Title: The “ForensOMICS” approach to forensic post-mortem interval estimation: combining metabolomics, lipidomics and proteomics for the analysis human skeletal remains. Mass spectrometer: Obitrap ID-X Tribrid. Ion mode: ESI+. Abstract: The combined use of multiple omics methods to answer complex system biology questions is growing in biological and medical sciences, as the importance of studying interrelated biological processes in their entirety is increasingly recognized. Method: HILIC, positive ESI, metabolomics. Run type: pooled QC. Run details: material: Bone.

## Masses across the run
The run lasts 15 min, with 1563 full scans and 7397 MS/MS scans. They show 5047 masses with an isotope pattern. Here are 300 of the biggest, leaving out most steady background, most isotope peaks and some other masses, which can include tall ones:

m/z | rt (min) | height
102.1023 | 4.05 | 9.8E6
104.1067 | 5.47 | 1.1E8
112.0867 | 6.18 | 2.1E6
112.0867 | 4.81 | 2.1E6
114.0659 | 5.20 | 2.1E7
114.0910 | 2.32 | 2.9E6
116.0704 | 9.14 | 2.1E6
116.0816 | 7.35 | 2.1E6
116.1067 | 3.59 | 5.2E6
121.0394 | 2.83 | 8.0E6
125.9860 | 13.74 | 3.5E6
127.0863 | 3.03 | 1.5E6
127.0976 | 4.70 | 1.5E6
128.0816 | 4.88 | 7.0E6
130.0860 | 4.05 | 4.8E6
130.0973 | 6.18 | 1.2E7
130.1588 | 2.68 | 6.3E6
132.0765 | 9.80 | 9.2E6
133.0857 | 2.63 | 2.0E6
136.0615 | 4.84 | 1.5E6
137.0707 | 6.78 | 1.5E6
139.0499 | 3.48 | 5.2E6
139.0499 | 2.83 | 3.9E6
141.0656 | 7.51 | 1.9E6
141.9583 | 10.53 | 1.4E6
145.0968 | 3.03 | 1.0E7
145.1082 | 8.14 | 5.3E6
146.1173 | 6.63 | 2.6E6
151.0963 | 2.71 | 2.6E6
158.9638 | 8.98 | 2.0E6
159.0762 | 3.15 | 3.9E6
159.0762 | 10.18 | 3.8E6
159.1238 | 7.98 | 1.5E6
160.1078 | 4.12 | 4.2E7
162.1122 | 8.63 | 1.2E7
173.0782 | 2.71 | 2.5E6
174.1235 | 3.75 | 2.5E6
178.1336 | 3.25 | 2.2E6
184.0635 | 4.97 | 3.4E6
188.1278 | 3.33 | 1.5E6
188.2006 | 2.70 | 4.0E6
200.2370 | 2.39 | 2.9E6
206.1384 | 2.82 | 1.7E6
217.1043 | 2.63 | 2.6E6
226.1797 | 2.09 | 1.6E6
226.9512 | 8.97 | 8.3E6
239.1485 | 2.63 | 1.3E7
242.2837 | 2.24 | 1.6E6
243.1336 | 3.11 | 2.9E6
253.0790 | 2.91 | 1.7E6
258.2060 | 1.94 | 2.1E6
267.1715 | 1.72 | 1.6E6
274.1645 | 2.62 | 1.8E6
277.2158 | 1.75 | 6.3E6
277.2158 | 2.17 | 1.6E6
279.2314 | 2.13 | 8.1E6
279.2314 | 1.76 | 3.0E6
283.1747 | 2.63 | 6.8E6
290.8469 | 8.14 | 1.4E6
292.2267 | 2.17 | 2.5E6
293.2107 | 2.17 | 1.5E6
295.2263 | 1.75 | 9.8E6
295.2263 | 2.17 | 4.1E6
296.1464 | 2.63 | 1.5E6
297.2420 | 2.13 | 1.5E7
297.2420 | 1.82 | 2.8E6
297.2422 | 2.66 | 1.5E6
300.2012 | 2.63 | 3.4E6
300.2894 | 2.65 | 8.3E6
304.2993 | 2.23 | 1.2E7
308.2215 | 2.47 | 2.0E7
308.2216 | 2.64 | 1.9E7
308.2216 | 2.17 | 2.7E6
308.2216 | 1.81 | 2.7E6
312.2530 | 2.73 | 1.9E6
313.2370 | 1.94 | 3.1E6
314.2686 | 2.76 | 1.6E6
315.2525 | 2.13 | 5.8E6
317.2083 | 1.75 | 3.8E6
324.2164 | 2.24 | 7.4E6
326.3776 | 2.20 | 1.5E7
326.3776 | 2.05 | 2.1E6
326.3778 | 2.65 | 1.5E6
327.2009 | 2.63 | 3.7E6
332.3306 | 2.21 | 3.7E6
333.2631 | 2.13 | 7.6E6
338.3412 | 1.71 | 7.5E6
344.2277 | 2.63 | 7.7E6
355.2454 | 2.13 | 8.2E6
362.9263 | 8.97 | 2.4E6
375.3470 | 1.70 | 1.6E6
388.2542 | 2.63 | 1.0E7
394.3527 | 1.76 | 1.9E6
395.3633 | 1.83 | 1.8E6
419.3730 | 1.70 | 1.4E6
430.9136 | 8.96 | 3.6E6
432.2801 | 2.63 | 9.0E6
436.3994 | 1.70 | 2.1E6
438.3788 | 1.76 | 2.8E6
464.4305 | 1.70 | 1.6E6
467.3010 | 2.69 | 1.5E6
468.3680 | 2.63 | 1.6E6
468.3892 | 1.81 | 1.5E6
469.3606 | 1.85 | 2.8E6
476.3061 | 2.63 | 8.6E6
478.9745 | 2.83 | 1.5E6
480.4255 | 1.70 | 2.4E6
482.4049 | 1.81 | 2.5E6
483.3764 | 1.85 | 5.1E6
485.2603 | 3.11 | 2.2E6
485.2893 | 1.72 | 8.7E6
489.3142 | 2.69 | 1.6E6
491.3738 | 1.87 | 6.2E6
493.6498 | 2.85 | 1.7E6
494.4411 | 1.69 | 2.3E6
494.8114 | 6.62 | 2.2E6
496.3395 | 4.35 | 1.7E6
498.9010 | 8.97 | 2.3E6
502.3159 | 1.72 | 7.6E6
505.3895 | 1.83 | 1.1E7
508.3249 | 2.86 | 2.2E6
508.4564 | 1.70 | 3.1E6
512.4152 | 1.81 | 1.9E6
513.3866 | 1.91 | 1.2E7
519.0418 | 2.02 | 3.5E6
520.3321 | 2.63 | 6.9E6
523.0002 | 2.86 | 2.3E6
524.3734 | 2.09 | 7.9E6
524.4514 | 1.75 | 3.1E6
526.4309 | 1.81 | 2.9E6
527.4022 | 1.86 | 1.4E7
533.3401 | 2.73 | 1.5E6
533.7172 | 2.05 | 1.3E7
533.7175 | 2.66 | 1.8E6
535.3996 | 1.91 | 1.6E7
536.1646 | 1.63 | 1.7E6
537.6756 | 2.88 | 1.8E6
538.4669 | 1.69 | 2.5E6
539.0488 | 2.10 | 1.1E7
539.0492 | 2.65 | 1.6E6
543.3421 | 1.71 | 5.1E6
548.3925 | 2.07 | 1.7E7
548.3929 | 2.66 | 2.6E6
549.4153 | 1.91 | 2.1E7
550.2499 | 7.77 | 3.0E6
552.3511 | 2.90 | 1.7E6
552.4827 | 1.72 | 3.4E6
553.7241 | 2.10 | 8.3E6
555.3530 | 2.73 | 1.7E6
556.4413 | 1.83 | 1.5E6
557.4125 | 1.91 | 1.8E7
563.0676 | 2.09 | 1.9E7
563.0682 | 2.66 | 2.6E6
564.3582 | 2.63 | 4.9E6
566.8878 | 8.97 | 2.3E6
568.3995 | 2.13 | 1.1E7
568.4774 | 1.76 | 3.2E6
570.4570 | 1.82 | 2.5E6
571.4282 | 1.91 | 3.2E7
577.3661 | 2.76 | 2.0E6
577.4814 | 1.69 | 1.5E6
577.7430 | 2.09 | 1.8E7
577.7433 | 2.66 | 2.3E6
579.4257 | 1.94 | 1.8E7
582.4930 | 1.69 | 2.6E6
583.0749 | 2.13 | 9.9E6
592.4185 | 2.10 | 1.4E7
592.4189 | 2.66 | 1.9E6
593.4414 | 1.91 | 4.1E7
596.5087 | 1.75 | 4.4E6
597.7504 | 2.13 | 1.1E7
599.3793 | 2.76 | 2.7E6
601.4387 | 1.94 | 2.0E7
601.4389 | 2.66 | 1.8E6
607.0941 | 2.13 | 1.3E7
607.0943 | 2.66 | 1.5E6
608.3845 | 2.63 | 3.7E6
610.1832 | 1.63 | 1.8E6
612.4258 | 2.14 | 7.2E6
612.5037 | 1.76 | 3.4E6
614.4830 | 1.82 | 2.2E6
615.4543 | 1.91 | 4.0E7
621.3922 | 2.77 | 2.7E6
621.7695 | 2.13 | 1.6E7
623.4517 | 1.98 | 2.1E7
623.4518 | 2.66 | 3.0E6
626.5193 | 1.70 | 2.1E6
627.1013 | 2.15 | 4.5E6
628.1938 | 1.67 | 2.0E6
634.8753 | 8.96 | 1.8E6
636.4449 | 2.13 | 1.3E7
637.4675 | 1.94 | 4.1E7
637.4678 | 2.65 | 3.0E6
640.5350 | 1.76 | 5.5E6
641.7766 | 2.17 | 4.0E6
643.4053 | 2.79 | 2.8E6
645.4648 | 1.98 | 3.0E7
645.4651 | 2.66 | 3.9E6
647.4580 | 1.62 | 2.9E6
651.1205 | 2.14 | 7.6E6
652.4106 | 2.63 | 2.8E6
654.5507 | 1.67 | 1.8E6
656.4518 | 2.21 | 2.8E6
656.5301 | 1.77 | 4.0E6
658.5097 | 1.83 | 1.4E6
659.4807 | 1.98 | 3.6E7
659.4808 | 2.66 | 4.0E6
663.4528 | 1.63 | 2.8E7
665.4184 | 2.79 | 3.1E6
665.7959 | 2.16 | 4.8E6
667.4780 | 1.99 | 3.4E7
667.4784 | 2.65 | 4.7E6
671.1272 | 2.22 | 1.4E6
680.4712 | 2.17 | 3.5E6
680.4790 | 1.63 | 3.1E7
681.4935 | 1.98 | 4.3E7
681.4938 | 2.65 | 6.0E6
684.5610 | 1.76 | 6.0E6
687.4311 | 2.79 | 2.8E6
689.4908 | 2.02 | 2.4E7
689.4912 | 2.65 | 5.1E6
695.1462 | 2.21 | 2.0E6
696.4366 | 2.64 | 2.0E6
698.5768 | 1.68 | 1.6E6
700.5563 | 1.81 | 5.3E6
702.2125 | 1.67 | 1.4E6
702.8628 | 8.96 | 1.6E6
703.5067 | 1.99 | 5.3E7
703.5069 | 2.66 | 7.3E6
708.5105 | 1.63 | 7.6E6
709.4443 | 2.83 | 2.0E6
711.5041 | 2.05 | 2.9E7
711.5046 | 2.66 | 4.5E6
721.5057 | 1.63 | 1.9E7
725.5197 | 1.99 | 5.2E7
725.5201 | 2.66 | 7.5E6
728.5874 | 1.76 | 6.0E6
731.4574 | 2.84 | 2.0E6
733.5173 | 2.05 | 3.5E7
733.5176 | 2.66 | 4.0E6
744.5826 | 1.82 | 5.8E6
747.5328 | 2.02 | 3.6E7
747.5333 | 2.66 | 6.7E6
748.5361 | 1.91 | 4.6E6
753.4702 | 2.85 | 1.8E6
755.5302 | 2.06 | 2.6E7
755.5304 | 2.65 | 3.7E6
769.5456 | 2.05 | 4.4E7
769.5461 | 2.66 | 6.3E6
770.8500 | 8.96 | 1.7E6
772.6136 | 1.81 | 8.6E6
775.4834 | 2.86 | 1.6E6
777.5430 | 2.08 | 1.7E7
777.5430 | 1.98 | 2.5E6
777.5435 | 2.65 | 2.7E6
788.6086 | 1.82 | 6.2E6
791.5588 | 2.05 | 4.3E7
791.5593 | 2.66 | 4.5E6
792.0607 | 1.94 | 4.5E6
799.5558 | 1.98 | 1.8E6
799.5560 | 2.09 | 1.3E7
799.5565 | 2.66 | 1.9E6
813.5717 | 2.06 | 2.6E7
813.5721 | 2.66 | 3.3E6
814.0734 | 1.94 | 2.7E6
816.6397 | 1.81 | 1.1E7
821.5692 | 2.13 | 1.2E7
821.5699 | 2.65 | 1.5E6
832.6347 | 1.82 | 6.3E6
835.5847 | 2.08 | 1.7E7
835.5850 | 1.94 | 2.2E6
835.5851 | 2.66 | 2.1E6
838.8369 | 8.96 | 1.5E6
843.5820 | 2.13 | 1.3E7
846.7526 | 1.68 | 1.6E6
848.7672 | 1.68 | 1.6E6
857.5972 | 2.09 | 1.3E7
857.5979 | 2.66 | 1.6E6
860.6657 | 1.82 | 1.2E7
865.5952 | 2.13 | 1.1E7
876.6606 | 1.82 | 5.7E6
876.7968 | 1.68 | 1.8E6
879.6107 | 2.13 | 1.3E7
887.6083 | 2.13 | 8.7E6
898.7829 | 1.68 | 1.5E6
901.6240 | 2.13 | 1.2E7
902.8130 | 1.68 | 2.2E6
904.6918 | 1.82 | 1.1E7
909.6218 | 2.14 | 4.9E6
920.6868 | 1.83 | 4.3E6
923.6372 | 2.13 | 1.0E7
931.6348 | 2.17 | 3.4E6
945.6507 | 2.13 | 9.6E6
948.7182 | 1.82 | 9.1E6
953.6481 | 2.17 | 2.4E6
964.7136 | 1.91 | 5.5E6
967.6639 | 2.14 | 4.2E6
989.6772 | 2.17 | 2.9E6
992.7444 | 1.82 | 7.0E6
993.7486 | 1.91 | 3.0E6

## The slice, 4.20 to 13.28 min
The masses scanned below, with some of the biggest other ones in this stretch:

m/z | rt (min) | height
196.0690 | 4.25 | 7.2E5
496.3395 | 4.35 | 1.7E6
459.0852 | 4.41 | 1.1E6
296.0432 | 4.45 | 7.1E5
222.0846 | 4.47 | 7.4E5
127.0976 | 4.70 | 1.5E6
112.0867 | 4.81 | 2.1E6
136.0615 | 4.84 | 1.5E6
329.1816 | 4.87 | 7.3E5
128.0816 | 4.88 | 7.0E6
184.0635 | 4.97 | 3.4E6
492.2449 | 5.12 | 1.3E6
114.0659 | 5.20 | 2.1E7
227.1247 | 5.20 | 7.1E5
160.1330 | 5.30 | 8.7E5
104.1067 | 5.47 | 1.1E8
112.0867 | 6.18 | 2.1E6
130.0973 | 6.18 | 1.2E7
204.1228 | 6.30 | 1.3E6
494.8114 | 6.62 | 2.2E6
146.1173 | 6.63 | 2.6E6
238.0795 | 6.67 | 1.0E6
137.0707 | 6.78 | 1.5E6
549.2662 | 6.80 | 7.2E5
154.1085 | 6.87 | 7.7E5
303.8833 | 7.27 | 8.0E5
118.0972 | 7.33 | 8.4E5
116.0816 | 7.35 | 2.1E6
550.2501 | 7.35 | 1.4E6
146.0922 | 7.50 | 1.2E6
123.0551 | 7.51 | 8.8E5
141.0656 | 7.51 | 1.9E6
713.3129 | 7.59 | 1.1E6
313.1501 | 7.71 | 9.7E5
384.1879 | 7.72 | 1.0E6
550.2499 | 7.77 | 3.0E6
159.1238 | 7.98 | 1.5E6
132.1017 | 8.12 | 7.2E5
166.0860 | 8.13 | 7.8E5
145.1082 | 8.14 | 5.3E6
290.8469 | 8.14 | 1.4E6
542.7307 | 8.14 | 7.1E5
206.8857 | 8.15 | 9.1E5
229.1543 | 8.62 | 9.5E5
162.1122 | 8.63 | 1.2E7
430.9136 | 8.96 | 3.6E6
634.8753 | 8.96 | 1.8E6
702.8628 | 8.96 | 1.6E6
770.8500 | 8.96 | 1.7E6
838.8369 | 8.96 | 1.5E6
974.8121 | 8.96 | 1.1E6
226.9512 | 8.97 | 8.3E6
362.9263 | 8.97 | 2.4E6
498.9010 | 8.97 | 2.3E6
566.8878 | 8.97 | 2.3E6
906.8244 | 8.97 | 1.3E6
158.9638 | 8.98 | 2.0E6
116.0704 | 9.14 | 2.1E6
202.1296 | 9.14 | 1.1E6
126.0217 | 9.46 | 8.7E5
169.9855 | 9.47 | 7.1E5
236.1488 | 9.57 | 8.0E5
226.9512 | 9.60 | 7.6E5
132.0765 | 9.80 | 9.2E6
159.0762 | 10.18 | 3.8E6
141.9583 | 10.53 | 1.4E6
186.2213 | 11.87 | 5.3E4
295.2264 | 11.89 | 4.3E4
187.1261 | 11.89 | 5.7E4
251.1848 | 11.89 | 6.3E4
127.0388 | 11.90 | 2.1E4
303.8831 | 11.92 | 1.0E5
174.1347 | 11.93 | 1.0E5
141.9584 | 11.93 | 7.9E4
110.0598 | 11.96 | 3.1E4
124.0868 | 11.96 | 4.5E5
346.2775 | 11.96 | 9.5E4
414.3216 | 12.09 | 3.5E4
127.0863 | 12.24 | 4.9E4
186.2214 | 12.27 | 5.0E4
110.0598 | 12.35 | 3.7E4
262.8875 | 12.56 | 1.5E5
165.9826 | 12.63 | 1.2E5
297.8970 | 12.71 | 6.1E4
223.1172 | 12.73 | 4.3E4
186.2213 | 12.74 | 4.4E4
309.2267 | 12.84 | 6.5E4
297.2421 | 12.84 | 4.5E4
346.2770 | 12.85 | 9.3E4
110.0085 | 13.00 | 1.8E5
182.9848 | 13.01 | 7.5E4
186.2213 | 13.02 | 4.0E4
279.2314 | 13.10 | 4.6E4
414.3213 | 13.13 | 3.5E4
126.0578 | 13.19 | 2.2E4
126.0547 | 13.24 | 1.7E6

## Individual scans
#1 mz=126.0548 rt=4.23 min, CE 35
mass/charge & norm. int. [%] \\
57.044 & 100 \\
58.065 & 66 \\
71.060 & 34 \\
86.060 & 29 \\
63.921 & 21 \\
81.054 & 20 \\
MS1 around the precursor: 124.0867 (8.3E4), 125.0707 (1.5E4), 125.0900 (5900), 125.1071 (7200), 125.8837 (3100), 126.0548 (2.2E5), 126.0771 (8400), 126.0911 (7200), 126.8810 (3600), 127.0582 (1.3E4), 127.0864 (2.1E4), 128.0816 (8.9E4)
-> Likely formula C6H7NO2 ([M+H]+, ion C6H8NO2+). Some main peaks are unassigned, so the spectrum may be mixed.

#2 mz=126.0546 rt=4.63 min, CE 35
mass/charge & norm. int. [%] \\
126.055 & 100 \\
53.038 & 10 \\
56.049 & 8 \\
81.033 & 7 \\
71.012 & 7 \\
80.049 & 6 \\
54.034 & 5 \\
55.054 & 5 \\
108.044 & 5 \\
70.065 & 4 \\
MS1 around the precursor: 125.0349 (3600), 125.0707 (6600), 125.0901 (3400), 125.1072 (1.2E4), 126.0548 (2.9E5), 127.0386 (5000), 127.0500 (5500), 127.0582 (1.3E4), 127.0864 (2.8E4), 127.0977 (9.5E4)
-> Composition C6H8NO2+; not identified further. (p = 1.00).
Peak assignments:
m/z 53.038 C4H5+ loss of C2H3NO2
m/z 54.034 C3H4N+ loss of C3H4O2
m/z 55.054 C4H7+ loss of C2HNO2
m/z 56.049 C3H6N+ loss of C3H2O2
m/z 70.065 C4H8N+ loss of C2O2
m/z 71.012 C3H3O2+ loss of C3H5N
m/z 80.049 C5H6N+ loss of CH2O2
m/z 81.033 C5H5O+ loss of CH3NO
m/z 108.044 C6H6NO+ loss of H2O
m/z 126.055 C6H8NO2+ precursor

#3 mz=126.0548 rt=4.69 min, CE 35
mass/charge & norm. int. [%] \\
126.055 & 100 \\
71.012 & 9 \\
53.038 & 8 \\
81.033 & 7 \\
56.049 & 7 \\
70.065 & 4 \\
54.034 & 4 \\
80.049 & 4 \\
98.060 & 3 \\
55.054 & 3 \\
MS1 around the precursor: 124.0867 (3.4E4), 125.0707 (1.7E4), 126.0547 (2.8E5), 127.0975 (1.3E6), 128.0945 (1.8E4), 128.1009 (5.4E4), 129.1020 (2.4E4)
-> Composition C6H8NO2+; not identified further. (p = 1.00).
Peak assignments:
m/z 53.038 C4H5+ loss of C2H3NO2
m/z 54.034 C3H4N+ loss of C3H4O2
m/z 55.054 C4H7+ loss of C2HNO2
m/z 56.049 C3H6N+ loss of C3H2O2
m/z 70.065 C4H8N+ loss of C2O2
m/z 71.012 C3H3O2+ loss of C3H5N
m/z 80.049 C5H6N+ loss of CH2O2
m/z 81.033 C5H5O+ loss of CH3NO
m/z 98.060 C5H8NO+ loss of CO
m/z 126.055 C6H8NO2+ precursor

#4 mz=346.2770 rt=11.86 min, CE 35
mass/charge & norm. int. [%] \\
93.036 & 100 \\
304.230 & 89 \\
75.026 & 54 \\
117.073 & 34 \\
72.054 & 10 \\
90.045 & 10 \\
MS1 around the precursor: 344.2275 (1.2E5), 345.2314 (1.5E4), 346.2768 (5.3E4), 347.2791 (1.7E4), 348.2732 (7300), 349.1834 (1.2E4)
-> Neutral losses: C3H6 to 304.230. Formula candidates: C19H40NO2S+, score 0.40.

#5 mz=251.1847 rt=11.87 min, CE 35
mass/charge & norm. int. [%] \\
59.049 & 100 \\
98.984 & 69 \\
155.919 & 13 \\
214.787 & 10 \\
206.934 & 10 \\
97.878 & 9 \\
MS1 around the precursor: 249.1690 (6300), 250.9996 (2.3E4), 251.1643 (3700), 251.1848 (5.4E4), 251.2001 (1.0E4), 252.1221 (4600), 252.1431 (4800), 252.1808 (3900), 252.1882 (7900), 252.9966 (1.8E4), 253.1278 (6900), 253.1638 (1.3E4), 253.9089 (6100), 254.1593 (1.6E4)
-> Composition C12H27O5+; not identified further. This scan alone may not settle the call. Some main peaks are unassigned, so the spectrum may be mixed.

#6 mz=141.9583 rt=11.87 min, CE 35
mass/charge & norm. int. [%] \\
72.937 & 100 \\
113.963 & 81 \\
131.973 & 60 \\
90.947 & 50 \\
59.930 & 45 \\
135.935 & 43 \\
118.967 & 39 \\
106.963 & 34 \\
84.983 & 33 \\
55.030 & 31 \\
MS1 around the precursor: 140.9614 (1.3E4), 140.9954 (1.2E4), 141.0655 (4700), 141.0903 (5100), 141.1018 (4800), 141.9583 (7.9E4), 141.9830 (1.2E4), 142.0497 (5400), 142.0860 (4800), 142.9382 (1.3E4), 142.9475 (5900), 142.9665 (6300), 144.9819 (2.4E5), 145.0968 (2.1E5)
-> Likely inorganic or metal-containing ion. (p = 0.65)

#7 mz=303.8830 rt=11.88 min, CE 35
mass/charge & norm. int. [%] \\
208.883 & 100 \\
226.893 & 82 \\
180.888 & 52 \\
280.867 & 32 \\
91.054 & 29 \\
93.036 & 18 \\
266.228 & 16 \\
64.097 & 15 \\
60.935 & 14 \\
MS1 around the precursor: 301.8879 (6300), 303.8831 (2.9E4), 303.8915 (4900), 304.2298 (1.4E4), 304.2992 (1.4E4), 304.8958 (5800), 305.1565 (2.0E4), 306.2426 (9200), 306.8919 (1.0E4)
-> Likely inorganic or metal-containing ion. (p = 0.80) The spectrum may be mixed.

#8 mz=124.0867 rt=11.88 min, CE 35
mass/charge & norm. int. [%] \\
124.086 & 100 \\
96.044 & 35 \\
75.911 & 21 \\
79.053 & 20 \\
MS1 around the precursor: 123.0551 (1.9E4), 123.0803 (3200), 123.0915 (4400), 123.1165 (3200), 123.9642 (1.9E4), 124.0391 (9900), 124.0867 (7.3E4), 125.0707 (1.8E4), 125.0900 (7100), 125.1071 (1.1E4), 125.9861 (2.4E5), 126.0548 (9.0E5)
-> Tentative composition C6H10N3+.

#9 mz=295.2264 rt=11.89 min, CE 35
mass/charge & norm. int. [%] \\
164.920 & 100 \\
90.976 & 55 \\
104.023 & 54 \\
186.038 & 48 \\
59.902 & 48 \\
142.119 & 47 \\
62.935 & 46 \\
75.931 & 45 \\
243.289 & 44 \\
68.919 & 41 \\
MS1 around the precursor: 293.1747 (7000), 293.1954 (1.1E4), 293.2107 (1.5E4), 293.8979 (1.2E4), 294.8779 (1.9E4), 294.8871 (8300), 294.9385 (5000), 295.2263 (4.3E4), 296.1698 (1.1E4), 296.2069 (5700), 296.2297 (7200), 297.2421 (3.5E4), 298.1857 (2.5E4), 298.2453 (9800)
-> Composition C18H31O3+; not identified further. This scan alone may not settle the call. Some main peaks are unassigned, so the spectrum may be mixed.

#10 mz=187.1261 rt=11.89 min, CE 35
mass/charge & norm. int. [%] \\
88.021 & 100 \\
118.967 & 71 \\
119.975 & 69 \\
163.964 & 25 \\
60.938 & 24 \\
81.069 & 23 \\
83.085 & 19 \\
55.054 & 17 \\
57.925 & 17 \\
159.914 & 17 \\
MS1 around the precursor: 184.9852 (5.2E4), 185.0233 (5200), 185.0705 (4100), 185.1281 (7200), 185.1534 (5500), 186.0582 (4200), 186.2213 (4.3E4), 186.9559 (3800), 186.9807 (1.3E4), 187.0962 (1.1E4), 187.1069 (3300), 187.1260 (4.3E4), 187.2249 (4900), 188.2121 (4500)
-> Tentatively 3-cyclohexyl-1,1-dimethylthiourea, CN(C)C(=S)NC1CCCCC1 or a related isomer (C9H18N2S, [M+H]+). Some main peaks are unassigned, so the spectrum may be mixed.

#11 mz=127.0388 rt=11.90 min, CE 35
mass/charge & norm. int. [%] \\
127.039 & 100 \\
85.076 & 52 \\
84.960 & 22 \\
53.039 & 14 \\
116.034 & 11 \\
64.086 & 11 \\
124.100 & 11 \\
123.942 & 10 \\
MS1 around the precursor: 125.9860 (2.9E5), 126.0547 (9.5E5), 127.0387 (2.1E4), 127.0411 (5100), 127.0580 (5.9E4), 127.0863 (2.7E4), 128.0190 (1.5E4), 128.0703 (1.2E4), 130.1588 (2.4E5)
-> Tentative composition C6H7O3+. The spectrum may be mixed.

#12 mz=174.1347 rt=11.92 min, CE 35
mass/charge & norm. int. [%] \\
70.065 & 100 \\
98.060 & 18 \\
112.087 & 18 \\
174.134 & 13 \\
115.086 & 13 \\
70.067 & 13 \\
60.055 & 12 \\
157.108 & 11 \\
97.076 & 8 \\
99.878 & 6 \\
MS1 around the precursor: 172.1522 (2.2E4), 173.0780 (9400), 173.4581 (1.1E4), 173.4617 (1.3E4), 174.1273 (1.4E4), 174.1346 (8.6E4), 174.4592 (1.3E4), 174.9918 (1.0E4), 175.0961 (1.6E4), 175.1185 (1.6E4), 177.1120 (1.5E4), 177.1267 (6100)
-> Likely formula C6H15N5O ([M+H]+, ion C6H16N5O+). (p = 0.97).
Peak assignments:
m/z 70.065 C4H8N+
m/z 97.076 C5H9N2+ loss of CH7N3O
m/z 112.087 C5H10N3+ loss of CH6N2O
m/z 115.086 C5H11N2O+ loss of CH5N3
m/z 157.108 C6H13N4O+ loss of NH3
m/z 174.134 C6H16N5O+ precursor
Structure candidates for C6H15N5O [M+H]+, most likely first:
2-amino-5-carbamimidamidopentanimidic acid, N=C(N)NCCCC(N)C(N)=O (0.44)
something else (0.56)

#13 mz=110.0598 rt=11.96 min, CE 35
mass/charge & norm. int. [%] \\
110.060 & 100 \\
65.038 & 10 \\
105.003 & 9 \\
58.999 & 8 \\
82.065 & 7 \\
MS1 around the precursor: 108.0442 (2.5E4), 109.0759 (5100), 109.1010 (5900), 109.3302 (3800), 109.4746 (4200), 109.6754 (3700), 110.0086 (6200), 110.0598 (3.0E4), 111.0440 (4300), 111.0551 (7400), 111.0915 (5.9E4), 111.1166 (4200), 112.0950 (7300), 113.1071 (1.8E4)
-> Composition C6H8NO+; not identified further. (p = 0.98).
Peak assignments:
m/z 65.038 C5H5+ loss of CH3NO
m/z 82.065 C5H8N+ loss of CO
m/z 110.060 C6H8NO+ precursor

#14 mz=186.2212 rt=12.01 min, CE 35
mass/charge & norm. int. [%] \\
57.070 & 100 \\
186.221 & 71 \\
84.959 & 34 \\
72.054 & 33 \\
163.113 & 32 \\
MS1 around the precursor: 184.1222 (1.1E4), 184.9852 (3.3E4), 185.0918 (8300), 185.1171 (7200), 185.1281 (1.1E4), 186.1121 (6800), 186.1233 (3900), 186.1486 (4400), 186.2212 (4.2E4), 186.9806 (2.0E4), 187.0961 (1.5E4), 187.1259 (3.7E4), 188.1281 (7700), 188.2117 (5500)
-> Composition C12H28N+; not identified further. (p = 1.00).
Peak assignments:
m/z 57.070 C4H9+
m/z 186.221 C12H28N+ precursor

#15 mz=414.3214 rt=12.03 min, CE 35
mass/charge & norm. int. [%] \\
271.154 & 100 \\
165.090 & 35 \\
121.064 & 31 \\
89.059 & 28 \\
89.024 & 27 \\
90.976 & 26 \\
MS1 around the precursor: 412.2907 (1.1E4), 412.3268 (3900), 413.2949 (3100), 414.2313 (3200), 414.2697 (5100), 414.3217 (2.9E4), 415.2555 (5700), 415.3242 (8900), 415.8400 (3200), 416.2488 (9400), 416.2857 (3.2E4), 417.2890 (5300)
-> Composition C23H44NO5+; not identified further. (p = 0.99).
Peak assignments:
m/z 121.064 C8H9O+
m/z 165.090 C10H13O2+
m/z 271.154 C14H23O5+

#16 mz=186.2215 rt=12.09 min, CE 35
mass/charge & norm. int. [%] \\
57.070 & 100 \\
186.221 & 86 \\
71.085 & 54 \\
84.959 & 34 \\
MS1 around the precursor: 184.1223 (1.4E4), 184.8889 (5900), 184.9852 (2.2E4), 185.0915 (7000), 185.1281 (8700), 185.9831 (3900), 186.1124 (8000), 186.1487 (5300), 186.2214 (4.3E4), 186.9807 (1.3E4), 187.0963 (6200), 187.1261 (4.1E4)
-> Composition C12H28N+; not identified further. (p = 0.99).
Peak assignments:
m/z 57.070 C4H9+
m/z 71.085 C5H11+
m/z 186.221 C12H28N+ precursor

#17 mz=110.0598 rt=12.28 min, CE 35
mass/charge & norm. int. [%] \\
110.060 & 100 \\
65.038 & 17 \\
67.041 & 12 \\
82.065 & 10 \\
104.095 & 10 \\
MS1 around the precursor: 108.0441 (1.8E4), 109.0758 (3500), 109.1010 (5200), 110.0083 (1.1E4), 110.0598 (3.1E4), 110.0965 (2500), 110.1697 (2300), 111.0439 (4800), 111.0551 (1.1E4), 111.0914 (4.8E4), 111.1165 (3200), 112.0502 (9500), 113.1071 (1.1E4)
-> Likely formula C6H7NO ([M+H]+, ion C6H8NO+). (p = 0.74).
Peak assignments:
m/z 65.038 C5H5+ loss of CH3NO
m/z 82.065 C5H8N+ loss of CO
m/z 110.060 C6H8NO+ precursor
Structure candidates for C6H7NO [M+H]+, most likely first:
6-Methyl-3-hydroxypyridine, Cc1ccc(O)cn1 (0.14)
3-Aminophenol, Nc1cccc(O)c1 (0.10)
6-azabicyclo[3.2.0]hept-2-en-7-one, O=C1NC2CC=CC12 (0.08)
something else (0.68)

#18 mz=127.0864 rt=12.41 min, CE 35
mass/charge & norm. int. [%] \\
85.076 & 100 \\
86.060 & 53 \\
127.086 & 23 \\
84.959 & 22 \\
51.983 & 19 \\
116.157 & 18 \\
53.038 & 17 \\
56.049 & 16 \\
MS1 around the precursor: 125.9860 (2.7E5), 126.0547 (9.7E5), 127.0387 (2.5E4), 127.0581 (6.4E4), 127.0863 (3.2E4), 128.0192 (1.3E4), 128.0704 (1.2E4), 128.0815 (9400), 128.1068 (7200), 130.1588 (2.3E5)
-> Composition C6H11N2O+; not identified further. (p = 0.97).
Peak assignments:
m/z 53.038 C4H5+ loss of C2H6N2O
m/z 56.049 C3H6N+ loss of C3H5NO
m/z 85.076 C4H9N2+ loss of C2H2O
m/z 86.060 C4H8NO+ loss of C2H3N
m/z 127.086 C6H11N2O+ precursor

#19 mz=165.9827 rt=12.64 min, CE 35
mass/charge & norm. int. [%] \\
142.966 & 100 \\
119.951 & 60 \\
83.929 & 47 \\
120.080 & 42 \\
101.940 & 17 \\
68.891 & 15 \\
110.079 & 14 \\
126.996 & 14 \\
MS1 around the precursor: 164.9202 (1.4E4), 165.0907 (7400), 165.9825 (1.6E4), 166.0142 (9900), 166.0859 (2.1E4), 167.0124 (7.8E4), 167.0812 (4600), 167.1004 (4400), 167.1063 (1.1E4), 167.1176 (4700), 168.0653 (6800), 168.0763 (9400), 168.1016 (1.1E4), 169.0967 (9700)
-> Likely inorganic or metal-containing ion. (p = 0.80) The spectrum may be mixed.

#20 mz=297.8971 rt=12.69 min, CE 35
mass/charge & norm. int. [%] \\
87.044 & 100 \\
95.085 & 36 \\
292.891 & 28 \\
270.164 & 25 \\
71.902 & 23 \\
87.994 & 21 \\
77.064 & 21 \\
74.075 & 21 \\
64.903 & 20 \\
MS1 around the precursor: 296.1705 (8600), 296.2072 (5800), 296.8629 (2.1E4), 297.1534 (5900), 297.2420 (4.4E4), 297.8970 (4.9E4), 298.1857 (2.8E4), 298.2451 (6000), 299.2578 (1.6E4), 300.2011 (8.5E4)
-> No annotation.

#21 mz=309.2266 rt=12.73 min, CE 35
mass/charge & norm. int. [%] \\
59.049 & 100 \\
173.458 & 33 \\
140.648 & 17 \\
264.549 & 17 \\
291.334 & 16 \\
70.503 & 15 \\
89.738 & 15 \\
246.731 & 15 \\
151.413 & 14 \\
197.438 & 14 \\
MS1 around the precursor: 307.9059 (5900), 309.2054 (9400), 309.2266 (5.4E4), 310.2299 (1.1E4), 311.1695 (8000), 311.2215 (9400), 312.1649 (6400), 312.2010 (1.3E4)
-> Tentatively PPG (5), CC(O)COC(C)COC(C)COC(C)COC(C)CO (C15H32O6, [M+H]+). Some main peaks are unassigned, so the spectrum may be mixed.

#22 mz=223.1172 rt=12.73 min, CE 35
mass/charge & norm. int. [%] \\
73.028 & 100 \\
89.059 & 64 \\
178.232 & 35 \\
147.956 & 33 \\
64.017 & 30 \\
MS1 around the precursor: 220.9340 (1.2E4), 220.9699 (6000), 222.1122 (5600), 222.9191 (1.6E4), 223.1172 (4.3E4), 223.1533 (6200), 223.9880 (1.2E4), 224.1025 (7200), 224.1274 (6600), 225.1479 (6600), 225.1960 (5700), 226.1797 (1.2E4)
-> Composition C9H19O6+; not identified further. (p = 0.96).
Peak assignments:
m/z 73.028 C3H5O2+
m/z 89.059 C4H9O2+

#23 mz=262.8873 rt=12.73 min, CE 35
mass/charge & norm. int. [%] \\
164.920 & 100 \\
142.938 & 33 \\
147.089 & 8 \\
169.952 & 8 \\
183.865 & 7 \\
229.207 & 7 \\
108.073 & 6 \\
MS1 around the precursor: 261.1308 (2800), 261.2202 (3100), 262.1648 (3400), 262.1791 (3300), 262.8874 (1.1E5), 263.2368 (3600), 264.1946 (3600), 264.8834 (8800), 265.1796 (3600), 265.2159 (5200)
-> Likely inorganic or metal-containing ion. This scan alone may not settle the call. (p = 0.78)

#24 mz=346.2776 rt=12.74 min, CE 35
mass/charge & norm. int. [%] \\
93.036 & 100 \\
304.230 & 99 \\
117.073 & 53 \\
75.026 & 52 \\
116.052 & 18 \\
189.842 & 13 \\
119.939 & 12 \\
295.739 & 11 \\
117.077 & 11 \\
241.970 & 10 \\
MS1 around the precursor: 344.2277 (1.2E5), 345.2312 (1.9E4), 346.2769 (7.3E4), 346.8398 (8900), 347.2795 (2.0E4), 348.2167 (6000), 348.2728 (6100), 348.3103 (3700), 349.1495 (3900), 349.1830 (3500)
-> Neutral losses: C3H6 to 304.230. Formula candidates: C19H40NO2S+, score 0.09.

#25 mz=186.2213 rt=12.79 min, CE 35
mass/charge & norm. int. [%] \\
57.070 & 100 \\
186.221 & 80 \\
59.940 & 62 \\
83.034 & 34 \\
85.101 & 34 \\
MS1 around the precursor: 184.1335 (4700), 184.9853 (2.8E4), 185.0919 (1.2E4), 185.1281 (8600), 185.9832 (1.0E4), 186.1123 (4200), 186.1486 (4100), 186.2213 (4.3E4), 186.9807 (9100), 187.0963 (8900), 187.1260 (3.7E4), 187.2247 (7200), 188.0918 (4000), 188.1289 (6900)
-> Composition C12H28N+; not identified further. (p = 1.00). Class: Organonitrogen compounds.
Peak assignments:
m/z 57.070 C4H9+
m/z 85.101 C6H13+
m/z 186.221 C12H28N+ precursor

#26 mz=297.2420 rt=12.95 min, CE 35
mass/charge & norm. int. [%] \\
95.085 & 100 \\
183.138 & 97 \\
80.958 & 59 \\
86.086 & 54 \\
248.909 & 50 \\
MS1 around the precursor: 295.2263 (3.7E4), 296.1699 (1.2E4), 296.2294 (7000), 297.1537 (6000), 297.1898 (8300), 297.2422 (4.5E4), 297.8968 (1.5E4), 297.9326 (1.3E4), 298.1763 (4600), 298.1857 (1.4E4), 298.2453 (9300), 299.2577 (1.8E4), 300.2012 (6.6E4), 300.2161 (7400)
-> Composition C18H33O3+; not identified further. (p = 0.99).
Peak assignments:
m/z 95.085 C7H11+
m/z 183.138 C11H19O2+

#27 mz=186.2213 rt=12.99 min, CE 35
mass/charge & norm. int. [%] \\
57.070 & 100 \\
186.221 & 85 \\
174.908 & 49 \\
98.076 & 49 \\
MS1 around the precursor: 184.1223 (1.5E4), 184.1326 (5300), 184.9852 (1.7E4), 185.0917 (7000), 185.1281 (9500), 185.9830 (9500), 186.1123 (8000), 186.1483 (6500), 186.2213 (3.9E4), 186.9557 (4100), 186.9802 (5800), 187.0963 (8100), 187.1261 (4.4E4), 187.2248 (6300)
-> Composition C12H28N+; not identified further. (p = 1.00). Class: Organonitrogen compounds.
Peak assignments:
m/z 57.070 C4H9+
m/z 186.221 C12H28N+ precursor

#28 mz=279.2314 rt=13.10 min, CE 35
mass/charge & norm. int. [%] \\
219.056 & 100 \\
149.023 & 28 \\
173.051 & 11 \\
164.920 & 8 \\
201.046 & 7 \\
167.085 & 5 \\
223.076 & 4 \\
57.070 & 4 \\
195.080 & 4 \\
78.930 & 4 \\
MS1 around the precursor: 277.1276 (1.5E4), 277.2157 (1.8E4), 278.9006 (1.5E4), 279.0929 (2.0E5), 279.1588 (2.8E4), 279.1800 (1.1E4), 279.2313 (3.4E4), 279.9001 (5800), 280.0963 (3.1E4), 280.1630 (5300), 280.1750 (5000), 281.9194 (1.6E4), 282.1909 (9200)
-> Tentative composition C18H31O2+. Another ion of the same compound would help confirm this. The spectrum may be mixed.

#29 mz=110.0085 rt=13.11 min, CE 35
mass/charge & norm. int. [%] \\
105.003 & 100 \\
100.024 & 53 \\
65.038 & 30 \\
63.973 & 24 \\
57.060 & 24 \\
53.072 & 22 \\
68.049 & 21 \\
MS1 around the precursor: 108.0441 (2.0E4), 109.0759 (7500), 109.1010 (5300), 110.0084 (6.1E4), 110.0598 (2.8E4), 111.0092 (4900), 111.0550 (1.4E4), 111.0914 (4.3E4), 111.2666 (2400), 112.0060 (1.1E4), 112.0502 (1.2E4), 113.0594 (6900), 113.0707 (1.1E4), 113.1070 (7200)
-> Probably not a sample metabolite as such: magnesium adduct ion, MgC3H4NO2+. This scan alone may not settle the call. (p = 0.94)

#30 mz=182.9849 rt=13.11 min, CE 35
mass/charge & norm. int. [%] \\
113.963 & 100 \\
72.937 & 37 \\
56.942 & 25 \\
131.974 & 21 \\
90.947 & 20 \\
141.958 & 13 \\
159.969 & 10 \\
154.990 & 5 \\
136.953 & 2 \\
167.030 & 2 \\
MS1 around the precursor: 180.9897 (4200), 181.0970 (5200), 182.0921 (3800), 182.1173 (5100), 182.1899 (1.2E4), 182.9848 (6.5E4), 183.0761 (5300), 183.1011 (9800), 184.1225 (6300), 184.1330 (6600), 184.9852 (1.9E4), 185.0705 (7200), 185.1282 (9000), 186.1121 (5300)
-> Likely inorganic or metal-containing ion. (p = 0.80)

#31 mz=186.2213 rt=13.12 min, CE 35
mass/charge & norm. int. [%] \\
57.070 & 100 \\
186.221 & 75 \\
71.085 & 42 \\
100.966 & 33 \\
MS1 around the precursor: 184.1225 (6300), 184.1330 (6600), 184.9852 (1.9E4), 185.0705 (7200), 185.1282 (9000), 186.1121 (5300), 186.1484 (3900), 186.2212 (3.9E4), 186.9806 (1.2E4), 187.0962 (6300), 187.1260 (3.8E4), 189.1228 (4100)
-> Composition C12H28N+; not identified further. (p = 1.00). Class: Organonitrogen compounds.
Peak assignments:
m/z 57.070 C4H9+
m/z 71.085 C5H11+
m/z 186.221 C12H28N+ precursor

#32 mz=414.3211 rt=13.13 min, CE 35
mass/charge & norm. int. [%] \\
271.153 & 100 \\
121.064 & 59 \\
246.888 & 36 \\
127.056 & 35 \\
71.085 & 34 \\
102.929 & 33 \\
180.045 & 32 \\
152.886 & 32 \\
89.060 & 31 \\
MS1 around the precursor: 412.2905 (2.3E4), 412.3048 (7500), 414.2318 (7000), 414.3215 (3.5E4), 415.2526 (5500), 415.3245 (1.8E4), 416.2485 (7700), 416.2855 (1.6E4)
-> Composition C23H44NO5+; not identified further. (p = 0.91).
Peak assignments:
m/z 71.085 C5H11+
m/z 121.064 C8H9O+
m/z 271.153 C14H23O5+

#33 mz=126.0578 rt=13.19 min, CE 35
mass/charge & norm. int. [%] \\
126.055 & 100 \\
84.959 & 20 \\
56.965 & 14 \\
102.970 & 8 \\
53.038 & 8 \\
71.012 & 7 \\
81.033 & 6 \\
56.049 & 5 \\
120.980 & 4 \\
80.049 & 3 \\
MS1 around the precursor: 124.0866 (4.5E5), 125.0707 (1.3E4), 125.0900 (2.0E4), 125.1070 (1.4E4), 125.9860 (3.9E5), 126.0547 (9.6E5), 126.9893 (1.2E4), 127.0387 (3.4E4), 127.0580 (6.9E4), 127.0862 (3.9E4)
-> No confident match or formula. The spectrum may be mixed.

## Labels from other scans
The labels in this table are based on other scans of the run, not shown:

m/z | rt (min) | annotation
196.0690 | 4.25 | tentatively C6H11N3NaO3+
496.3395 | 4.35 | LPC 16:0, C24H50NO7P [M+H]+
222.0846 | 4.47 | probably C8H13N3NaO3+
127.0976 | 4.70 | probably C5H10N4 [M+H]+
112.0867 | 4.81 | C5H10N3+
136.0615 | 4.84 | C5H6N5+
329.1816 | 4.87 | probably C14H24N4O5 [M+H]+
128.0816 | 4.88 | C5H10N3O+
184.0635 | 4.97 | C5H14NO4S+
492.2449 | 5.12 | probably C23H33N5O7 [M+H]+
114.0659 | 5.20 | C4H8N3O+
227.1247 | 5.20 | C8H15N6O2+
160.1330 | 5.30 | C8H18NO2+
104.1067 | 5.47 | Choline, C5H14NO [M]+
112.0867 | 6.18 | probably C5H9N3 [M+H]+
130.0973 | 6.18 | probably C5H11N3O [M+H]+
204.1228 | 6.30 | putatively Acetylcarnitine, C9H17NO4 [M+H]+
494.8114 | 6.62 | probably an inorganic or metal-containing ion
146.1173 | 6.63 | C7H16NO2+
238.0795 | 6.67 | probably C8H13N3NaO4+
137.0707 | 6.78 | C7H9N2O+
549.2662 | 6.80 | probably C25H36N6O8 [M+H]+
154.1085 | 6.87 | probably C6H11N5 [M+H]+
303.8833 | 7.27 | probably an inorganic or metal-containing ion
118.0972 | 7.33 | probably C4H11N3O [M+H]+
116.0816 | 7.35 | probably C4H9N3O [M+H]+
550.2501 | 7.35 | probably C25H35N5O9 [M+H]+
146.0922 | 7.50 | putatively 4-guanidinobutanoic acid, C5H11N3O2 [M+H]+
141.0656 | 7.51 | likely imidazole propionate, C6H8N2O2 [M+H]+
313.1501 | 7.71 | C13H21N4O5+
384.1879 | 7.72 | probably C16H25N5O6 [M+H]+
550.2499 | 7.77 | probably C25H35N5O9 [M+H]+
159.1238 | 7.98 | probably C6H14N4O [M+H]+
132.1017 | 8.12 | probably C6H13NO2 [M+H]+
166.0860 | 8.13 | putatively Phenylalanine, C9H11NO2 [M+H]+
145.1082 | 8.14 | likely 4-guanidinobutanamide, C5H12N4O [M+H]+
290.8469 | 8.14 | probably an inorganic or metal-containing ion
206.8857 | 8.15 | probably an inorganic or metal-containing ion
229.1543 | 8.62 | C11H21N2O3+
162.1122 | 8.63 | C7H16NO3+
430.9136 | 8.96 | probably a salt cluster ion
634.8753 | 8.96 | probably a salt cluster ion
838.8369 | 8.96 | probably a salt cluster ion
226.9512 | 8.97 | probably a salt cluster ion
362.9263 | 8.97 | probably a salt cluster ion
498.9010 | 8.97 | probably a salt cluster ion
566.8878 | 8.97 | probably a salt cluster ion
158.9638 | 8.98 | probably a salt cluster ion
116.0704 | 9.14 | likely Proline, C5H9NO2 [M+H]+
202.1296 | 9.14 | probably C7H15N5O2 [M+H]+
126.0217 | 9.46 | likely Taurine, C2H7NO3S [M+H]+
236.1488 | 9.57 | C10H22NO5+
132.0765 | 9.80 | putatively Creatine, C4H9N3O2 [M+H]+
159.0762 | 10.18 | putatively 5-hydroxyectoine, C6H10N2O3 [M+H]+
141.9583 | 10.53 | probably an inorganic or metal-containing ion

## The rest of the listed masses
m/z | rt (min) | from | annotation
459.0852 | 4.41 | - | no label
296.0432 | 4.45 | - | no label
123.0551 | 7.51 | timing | probably [M+H-H2O]+ of the molecule that gives 141.0656 (likely imidazole propionate)
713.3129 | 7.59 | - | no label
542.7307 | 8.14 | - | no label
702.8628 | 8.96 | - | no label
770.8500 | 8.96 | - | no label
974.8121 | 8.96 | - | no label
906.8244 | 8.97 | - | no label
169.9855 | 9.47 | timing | probably [M+2Na-H]+ of the molecule that gives 126.0217 (likely Taurine)
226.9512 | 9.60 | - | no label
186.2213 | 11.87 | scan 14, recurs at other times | C12H28N+ (perhaps background, or a peak's tail)
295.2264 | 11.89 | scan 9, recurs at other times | probably C18H31O3+ (the spectrum may be mixed) (perhaps background, or a peak's tail)
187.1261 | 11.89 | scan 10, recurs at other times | tentatively 3-cyclohexyl-1,1-dimethylthiourea or an isomer, C9H18N2S [M+H]+ (the spectrum may be mixed) (perhaps background, or a peak's tail)
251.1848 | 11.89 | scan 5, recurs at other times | probably C12H27O5+ (the spectrum may be mixed) (perhaps background, or a peak's tail)
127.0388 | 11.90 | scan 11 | tentatively C6H7O3+ (the spectrum may be mixed)
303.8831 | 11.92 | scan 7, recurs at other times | probably an inorganic or metal-containing ion (perhaps background, or a peak's tail)
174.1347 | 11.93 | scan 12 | probably C6H15N5O [M+H]+
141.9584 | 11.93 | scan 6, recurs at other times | probably an inorganic or metal-containing ion (perhaps background, or a peak's tail)
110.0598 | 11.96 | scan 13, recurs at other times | C6H8NO+ (perhaps background, or a peak's tail)
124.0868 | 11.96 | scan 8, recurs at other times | tentatively C6H10N3+ (perhaps background, or a peak's tail)
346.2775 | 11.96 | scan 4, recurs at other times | no label (perhaps background, or a peak's tail)
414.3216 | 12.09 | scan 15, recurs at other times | C23H44NO5+ (perhaps background, or a peak's tail)
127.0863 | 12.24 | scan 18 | C6H11N2O+
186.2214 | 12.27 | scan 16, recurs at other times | C12H28N+ (perhaps background, or a peak's tail)
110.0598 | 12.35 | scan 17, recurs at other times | probably C6H7NO [M+H]+ (perhaps background, or a peak's tail)
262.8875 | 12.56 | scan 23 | probably an inorganic or metal-containing ion
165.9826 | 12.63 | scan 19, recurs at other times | probably an inorganic or metal-containing ion (perhaps background, or a peak's tail)
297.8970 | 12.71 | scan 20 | no label
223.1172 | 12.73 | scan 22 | C9H19O6+
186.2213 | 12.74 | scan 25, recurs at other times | C12H28N+ (perhaps background, or a peak's tail)
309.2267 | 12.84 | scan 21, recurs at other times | tentatively PPG (5), C15H32O6 [M+H]+ (the spectrum may be mixed), usually a lab contaminant (perhaps background, or a peak's tail)
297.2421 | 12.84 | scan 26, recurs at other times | C18H33O3+ (perhaps background, or a peak's tail)
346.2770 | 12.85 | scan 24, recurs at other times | no label (perhaps background, or a peak's tail)
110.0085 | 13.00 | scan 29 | probably a magnesium adduct ion
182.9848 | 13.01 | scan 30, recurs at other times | probably an inorganic or metal-containing ion (perhaps background, or a peak's tail)
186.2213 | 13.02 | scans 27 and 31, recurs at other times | C12H28N+ (perhaps background, or a peak's tail)
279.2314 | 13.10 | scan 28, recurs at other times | tentatively C18H31O2+ (the spectrum may be mixed) (perhaps background, or a peak's tail)
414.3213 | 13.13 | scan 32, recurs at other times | C23H44NO5+ (perhaps background, or a peak's tail)
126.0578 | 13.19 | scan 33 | no label
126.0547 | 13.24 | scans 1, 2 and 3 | probably C6H7NO2 [M+H]+ (the spectrum may be mixed)

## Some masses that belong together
- At 7.51 min, 2 masses probably come from one molecule, likely imidazole propionate (C6H8N2O2): 141.0656 [M+H]+ and 123.0551 [M+H-H2O]+.
- At 9.46 min, 2 masses probably come from one molecule, likely Taurine (C2H7NO3S): 126.0217 [M+H]+ and 169.9855 [M+2Na-H]+.